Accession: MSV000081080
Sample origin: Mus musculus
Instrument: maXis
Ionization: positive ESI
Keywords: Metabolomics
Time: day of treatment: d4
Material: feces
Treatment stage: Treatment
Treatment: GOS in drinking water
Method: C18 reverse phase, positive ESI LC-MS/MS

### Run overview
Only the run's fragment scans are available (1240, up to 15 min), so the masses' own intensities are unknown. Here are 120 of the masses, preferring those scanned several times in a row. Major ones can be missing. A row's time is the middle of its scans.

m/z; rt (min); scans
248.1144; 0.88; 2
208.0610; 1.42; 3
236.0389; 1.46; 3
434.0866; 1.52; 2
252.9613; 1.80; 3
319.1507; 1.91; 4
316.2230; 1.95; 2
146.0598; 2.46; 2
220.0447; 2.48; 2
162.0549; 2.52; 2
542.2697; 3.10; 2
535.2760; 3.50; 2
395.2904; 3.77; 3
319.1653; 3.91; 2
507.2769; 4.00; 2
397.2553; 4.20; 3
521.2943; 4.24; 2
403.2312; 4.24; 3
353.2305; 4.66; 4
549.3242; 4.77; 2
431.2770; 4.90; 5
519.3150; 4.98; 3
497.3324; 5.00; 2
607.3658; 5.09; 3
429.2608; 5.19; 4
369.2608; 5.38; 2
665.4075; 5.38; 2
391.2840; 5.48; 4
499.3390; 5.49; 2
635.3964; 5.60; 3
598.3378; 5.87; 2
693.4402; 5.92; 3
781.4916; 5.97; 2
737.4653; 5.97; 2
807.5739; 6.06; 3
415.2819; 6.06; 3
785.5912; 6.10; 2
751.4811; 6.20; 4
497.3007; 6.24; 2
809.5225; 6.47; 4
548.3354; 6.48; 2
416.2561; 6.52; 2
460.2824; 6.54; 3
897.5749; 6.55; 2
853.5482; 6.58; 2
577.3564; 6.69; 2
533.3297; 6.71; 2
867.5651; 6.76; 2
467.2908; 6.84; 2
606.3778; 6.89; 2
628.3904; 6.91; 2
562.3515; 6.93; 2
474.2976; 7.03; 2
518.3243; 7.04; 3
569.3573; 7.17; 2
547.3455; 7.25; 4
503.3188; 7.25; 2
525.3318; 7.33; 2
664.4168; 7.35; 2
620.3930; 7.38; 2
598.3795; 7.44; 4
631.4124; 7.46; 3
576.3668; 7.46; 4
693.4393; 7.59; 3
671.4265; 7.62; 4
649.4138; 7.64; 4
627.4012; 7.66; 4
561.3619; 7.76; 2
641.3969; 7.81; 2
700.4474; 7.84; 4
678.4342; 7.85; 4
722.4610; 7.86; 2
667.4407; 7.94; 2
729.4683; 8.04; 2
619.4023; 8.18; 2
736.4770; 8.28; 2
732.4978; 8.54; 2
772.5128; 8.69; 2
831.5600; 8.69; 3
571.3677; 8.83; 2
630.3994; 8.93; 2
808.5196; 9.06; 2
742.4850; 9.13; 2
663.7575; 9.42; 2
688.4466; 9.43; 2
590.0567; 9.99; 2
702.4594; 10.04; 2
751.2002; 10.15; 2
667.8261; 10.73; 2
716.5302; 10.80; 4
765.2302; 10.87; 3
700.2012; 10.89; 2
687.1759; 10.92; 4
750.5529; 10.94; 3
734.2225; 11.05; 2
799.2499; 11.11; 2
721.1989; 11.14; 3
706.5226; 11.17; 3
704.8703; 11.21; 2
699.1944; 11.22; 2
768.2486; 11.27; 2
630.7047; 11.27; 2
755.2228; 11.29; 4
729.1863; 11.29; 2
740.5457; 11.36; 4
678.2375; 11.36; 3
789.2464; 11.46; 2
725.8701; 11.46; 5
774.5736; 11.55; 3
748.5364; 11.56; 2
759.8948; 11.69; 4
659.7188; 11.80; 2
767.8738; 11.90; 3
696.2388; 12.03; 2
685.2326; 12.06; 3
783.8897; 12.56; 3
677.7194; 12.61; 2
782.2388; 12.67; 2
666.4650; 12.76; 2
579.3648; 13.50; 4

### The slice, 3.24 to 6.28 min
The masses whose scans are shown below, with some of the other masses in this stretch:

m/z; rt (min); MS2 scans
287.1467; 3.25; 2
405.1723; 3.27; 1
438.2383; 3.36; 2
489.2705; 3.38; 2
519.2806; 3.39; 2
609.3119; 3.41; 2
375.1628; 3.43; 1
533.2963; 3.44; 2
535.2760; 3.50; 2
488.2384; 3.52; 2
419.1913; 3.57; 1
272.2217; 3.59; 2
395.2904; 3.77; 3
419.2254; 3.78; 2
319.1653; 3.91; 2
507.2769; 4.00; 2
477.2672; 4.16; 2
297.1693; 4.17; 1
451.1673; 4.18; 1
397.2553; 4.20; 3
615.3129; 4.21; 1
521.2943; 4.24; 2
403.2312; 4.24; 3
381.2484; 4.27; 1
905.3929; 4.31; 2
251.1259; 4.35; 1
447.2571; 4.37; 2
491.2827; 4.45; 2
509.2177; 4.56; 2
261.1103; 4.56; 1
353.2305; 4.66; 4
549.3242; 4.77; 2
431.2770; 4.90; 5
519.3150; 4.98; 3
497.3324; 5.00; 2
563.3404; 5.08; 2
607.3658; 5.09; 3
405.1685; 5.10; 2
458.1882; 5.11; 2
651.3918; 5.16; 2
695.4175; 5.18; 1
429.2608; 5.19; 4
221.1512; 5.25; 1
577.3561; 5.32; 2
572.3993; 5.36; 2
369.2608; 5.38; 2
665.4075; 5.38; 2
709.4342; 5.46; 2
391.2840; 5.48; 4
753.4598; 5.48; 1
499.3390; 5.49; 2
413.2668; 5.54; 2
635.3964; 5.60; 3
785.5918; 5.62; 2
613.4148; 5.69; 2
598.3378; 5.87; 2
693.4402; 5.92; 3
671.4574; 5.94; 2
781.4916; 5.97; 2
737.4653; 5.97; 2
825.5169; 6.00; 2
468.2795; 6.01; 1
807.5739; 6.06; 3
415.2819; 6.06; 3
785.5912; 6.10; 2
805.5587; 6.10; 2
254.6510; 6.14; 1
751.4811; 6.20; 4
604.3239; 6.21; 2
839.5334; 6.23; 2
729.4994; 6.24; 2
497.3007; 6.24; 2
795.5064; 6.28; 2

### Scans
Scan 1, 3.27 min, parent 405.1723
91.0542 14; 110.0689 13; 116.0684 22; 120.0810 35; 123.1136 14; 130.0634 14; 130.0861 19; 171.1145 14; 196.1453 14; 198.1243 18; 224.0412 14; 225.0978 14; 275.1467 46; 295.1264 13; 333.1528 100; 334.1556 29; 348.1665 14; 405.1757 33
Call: Small ions: 120.0810 C8H10N+, 91.0542 C7H7+.

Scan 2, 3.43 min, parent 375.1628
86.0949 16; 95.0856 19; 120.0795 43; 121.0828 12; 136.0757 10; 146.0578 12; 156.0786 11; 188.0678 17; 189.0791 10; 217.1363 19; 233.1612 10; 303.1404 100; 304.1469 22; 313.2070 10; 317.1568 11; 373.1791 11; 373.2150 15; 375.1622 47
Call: Small ions: 136.0757 C8H10NO+, 95.0856 C7H11+.

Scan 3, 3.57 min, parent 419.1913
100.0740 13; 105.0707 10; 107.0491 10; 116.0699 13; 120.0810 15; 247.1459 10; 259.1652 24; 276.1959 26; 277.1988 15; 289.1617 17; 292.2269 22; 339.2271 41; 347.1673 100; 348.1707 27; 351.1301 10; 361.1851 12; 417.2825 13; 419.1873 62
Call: Small ions: 120.0810 C8H10N+, 116.0699 C5H10NO2+, 105.0707 C8H9+.

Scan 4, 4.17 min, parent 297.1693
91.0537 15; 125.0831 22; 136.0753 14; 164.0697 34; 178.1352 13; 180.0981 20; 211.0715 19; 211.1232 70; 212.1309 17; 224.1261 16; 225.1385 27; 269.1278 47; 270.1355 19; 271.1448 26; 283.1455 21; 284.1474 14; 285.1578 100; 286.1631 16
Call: Small ions: 91.0537 C7H7+.

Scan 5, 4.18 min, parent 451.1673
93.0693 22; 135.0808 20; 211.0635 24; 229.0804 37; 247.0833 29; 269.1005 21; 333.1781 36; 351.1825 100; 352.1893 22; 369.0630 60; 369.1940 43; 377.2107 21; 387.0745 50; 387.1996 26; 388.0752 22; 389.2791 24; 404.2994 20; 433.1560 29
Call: Precursor loses H2O to 433.1560. Small ions: 135.0808 C9H11O+, 93.0693 C7H9+.

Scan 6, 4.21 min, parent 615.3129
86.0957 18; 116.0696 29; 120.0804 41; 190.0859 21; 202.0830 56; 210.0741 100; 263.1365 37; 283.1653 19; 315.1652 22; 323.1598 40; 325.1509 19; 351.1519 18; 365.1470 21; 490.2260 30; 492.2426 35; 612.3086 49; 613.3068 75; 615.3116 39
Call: Tentatively Urobilinogen, CCC1=C(C)C(Cc2[nH]c(Cc3[nH]c(CC4NC(=O)C(C)=C4CC)c(C)c3CCC(=O)O)c(CCC(=O)O)c2C)NC1=O (C33H44N4O6, [M+Na]+). This scan alone may not settle the call.
Peak formulas, by exact mass: 86.0957 C5H12N+ | 116.0696 C5H10NO2+ | 120.0804 C8H10N+ | 190.0859 C11H12NO2+ | 492.2426 C26H35N3NaO5+
Structure candidates for C33H44N4O6 [M+Na]+, most likely first: Urobilinogen, CCC1=C(C)C(Cc2[nH]c(Cc3[nH]c(CC4NC(=O)C(C)=C4CC)c(C)c3CCC(=O)O)c(CCC(=O)O)c2C)NC1=O (0.51) | CCC1=C(C)C(Cc2[nH]c(Cc3[nH]c(CC4NC(=O)C(CC)=C4C)c(C)c3CCC(=O)O)c(CCC(=O)O)c2C)NC1=O (0.03) | none of these (0.46)

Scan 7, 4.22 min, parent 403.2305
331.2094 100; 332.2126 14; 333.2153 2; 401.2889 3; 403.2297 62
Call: Ion C18H36NaO8+, likely [M+Na]+ of C18H36O8; structure open.

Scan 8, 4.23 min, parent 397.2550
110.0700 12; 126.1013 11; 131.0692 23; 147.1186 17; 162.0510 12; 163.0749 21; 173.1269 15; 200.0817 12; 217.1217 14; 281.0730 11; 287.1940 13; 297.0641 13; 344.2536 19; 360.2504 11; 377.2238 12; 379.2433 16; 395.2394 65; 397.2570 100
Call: Precursor loses H2O to 379.2433.

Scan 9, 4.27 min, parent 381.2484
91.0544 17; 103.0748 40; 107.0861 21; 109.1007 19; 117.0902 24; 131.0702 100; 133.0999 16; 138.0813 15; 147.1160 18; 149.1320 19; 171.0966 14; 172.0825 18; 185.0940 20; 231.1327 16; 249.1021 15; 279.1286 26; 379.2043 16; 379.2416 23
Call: Elutes with scan 7, and together they fit one molecule, C18H36O8, as [M+Na]+ there and [M+H]+ here. Going by this scan only: Small ions: 149.1320 C11H17+, 147.1160 C11H15+, 109.1007 C8H13+, 107.0861 C8H11+, 91.0544 C7H7+.

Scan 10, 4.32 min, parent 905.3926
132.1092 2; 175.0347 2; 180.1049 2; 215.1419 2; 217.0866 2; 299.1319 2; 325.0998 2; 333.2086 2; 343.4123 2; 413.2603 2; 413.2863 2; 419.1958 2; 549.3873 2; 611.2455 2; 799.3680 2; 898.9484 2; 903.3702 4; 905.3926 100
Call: Tentative composition C49H54N8NaO8+. This scan alone may not settle the call.
Peak formulas, by exact mass: 215.1419 C15H19O+ | 217.0866 C13H13O3+ | 905.3926 C49H54N8NaO8+ (precursor)

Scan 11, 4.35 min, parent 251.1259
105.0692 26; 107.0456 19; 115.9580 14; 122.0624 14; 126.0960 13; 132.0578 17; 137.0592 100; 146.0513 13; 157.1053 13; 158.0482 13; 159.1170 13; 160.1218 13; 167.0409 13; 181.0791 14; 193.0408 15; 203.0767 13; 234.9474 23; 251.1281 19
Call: Tentative composition C12H20NaO4+. This scan alone may not settle the call. Much of the strong signal is not assigned to this ion.

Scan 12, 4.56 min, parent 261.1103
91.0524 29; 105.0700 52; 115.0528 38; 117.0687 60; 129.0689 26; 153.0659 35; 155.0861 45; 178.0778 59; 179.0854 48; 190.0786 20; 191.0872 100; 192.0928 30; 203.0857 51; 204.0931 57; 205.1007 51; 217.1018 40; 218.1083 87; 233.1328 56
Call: Precursor loses C5H8O4 to 129.0689, C6H10O4 to 115.0528. Small ions: 129.0689 C10H9+, 105.0700 C8H9+.

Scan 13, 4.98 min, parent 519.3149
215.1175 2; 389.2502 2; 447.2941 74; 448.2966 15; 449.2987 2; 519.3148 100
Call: Ion C24H48NaO10+, likely [M+Na]+ of C24H48O10; structure open. Likely class: Carboxylic acids and derivatives.
Structure candidates for C24H48O10 [M+Na]+, most likely first: CC(O)COC(C)COC(C)COC(C)COC(C)COC(C)COC(C)COCCC(=O)O (0.22) | CC(O)COC(C)COC(C)COC(C)COC(C)COC(C)COC(C)COC(C)C(=O)O (in silico) (0.04) | CCCCCCCOCCOCCOCCOCCOCCOCCOCCOCCC(=O)O (0.03) | CC(CO)OCC(C)OCC(C)OCC(C)OCC(C)OCC(C)OCC(C)OCCC(=O)O (in silico) (0.03) | none of these (0.68)

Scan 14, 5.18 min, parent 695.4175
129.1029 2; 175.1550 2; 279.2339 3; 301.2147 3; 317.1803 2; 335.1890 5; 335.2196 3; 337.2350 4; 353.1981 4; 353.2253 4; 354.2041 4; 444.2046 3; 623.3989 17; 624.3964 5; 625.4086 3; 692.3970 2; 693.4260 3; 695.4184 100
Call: Small ions: 129.1029 C6H13N2O+.

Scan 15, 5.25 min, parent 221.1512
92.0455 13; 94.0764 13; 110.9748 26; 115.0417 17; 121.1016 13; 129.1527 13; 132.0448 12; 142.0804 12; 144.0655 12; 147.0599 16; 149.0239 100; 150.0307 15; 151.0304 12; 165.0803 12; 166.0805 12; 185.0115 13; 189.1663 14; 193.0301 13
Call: Unknown.

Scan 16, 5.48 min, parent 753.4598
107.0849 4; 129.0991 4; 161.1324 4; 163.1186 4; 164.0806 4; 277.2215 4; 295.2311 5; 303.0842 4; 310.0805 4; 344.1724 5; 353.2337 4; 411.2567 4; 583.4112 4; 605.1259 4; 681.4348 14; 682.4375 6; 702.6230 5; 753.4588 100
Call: Small ions: 161.1324 C12H17+, 107.0849 C8H11+.

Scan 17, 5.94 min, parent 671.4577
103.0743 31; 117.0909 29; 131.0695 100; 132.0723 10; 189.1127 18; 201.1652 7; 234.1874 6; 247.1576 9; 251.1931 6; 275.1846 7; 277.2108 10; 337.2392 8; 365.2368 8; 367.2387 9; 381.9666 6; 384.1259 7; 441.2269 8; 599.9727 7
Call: Tentative composition C33H67O13+.
Peak formulas, by exact mass: 103.0743 C5H11O2+ | 117.0909 C6H13O2+ | 131.0695 C6H11O3+ | 189.1127 C9H17O4+ | 275.1846 C14H27O5+ | 367.2387 C28H31+
Structure candidates for C33H66O13 [M+H]+, most likely first: CC(O)COC(C)COC(C)COC(C)COC(C)COC(C)COC(C)COC(C)COC(C)COC(C)COCCC(=O)O (0.39) | none of these (0.61)

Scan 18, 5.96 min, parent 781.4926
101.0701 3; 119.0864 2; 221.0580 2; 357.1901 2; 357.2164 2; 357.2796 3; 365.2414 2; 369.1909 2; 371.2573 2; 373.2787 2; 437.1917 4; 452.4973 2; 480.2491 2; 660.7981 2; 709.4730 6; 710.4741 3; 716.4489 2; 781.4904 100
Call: Small ions: 101.0701 C4H9N2O+.

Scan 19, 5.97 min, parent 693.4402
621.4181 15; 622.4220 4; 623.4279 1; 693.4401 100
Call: Tentative composition C33H66NaO13+. This ion alone may not settle the call.

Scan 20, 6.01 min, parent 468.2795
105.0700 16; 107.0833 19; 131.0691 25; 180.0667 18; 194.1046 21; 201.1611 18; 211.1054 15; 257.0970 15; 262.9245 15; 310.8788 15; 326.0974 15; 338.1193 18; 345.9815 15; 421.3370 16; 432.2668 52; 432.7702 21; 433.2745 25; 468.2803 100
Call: Small ions: 105.0700 C8H9+.

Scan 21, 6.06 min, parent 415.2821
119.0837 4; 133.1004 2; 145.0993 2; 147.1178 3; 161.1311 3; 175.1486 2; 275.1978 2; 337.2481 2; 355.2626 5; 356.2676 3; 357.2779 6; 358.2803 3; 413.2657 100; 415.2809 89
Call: Ion formula C24H40NaO4+; adduct and structure open.

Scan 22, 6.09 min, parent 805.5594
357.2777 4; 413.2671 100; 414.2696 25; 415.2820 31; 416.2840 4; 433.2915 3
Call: Tentatively CC(CCC(=O)O)C1CCC2C3C(O)CC4CC(OC(=O)CCC(C)C5CCC6C7C(O)CC8CC(O)CCC8(C)C7CC(O)C56C)CCC4(C)C3CCC12C or a related isomer (C48H78O8, [M+Na]+). This ion alone may not settle the call.

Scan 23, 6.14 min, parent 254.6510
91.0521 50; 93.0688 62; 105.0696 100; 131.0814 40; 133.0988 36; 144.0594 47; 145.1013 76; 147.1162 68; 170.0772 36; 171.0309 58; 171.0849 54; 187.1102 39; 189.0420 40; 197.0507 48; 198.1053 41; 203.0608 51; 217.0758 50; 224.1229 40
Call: Unassigned.

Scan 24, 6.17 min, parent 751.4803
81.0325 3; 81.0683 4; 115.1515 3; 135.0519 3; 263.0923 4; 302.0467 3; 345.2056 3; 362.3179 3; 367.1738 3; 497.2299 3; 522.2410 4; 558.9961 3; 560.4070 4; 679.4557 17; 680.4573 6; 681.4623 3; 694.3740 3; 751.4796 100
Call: Tentative composition C36H72NaO14+. This ion alone may not settle the call.

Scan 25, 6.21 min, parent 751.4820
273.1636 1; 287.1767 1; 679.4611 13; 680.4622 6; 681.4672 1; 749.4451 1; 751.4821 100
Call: Tentative composition C36H72NaO14+. This ion alone may not settle the call.
Peak formulas, by exact mass: 273.1636 C21H21+ | 751.4821 C36H72NaO14+ (precursor)

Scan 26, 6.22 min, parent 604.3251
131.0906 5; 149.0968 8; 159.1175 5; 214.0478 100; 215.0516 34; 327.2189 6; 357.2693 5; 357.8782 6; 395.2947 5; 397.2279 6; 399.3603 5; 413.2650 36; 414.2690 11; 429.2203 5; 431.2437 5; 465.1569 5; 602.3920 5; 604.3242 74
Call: Ion C34H47NNaO7+, likely [M+Na]+ of C34H47NO7; structure open. Likely class: Steroids and steroid derivatives. This ion alone may not settle the call.
Peak formulas, by exact mass: 159.1175 C12H15+ | 395.2947 C27H39O2+ | 431.2437 C25H35O6+ | 604.3242 C34H47NNaO7+ (precursor)

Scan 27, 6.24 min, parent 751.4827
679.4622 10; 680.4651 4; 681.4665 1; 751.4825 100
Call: Tentative composition C36H72NaO14+. This ion alone may not settle the call.

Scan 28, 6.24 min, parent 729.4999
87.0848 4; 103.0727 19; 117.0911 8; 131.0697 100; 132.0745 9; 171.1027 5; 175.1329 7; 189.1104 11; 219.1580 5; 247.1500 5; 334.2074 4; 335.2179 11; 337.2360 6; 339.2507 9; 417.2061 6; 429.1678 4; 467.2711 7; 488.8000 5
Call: Tentative composition C36H73O14+.
Peak formulas, by exact mass: 117.0911 C6H13O2+ | 131.0697 C6H11O3+ | 175.1329 C9H19O3+ | 189.1104 C9H17O4+ | 219.1580 C11H23O4+ | 337.2360 C20H33O4+ | 339.2507 C20H35O4+
Structure candidates for C36H72O14 [M+H]+, most likely first: CC(O)COC(C)COC(C)COC(C)COC(C)COC(C)COC(C)COC(C)COC(C)COC(C)COC(C)COCCC(=O)O (0.23) | none of these (0.77)

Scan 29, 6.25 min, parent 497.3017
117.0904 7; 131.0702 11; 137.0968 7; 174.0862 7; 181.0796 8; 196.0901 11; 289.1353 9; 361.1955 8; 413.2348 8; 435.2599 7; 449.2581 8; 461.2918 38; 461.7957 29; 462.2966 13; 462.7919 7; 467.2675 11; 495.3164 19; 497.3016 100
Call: Small ions: 174.0862 C6H12N3O3+, 137.0968 C9H13O+.

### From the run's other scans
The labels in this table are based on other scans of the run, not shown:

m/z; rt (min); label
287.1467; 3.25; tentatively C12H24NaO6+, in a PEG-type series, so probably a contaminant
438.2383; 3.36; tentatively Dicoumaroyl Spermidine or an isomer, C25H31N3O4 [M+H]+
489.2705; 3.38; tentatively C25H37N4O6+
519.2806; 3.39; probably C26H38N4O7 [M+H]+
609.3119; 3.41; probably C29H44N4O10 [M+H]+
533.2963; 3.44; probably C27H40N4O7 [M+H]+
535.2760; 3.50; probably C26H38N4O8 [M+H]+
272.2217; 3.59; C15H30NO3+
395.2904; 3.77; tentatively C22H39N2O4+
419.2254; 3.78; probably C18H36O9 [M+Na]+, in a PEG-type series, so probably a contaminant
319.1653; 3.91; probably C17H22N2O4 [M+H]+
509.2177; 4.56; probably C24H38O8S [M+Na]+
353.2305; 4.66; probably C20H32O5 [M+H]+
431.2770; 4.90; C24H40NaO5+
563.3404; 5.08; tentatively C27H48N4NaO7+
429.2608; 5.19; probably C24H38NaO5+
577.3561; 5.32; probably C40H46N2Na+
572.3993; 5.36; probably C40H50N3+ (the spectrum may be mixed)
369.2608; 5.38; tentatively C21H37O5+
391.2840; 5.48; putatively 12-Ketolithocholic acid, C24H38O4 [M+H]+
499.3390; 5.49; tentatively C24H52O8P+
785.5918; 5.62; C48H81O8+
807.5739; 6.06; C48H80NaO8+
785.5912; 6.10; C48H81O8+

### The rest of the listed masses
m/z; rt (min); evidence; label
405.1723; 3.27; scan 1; unassigned
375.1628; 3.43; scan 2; unassigned
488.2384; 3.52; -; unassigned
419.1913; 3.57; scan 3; unassigned
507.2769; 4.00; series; probably a PEG-type polymer or detergent, one of a series 44.026 Da apart in neutral mass
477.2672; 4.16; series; probably a PEG-type polymer or detergent, one of a series 44.026 Da apart in neutral mass
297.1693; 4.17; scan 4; unassigned
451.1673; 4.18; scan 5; unassigned
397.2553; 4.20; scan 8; unassigned
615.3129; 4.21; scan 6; tentatively Urobilinogen, C33H44N4O6 [M+Na]+
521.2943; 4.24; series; probably a PEG-type polymer or detergent, one of a series 44.026 Da apart in neutral mass
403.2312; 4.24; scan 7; probably C18H36O8 [M+Na]+, in a PEG-type series, so probably a contaminant
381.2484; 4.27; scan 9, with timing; probably [M+H]+ of the molecule that gives 403.2312 (C18H36O8), in a PEG-type series, so probably a contaminant
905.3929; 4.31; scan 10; tentatively C49H54N8NaO8+
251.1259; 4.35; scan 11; tentatively C12H20NaO4+ (the spectrum may be mixed)
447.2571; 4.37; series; probably a PEG-type polymer or detergent, one of a series 44.026 Da apart in neutral mass
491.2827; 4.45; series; probably a PEG-type polymer or detergent, one of a series 44.026 Da apart in neutral mass
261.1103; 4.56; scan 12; unassigned
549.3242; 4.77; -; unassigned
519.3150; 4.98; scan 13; probably C24H48O10 [M+Na]+, in a PEG-type series, so probably a contaminant
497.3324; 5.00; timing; probably [M+H]+ of the molecule that gives 519.3150 (C24H48O10), in a PEG-type series, so probably a contaminant
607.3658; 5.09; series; probably a PEG-type polymer or detergent, one of a series 44.026 Da apart in neutral mass
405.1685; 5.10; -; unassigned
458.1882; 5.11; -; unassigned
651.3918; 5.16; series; probably a PEG-type polymer or detergent, one of a series 44.026 Da apart in neutral mass
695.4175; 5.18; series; probably a PEG-type polymer or detergent, one of a series 44.026 Da apart in neutral mass
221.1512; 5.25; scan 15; unassigned
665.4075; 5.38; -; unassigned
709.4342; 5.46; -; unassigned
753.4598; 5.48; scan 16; unassigned
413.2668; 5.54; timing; probably [M+Na]+ of the molecule that gives 391.2840 (putatively 12-Ketolithocholic acid)
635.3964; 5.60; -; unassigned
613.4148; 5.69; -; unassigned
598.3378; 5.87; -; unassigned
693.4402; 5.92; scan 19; tentatively C33H66NaO13+
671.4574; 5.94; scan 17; tentatively C33H67O13+
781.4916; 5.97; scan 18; unassigned
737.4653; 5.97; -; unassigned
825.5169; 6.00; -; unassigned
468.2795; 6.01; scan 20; unassigned
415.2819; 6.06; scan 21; probably C24H40NaO4+
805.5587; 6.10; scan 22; tentatively CC(CCC(=O)O)C1CCC2C3C(O)CC4CC(OC(=O)CCC(C)C5CCC6C7C(O)CC8CC(O)CCC8(C)C7CC(O)C56C)CCC4(C)C3CCC12C or an isomer, C48H78O8 [M+Na]+
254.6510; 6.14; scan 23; unassigned
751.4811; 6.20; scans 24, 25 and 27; tentatively C36H72NaO14+
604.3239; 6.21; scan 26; probably C34H47NO7 [M+Na]+
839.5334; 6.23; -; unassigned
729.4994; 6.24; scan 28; tentatively C36H73O14+
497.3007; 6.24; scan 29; unassigned
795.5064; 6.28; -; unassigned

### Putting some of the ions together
- At 4.24 min, 2 masses probably come from one molecule, C18H36O8, in a PEG-type series, so probably a contaminant: 403.2312 [M+Na]+ and 381.2484 [M+H]+.
- At 4.98 min, 2 masses probably come from one molecule, C24H48O10, in a PEG-type series, so probably a contaminant: 519.3150 [M+Na]+ and 497.3324 [M+H]+.
- At 5.48 min, 2 masses probably come from one molecule, putatively 12-Ketolithocholic acid (C24H38O4): 391.2840 [M+H]+ and 413.2668 [M+Na]+.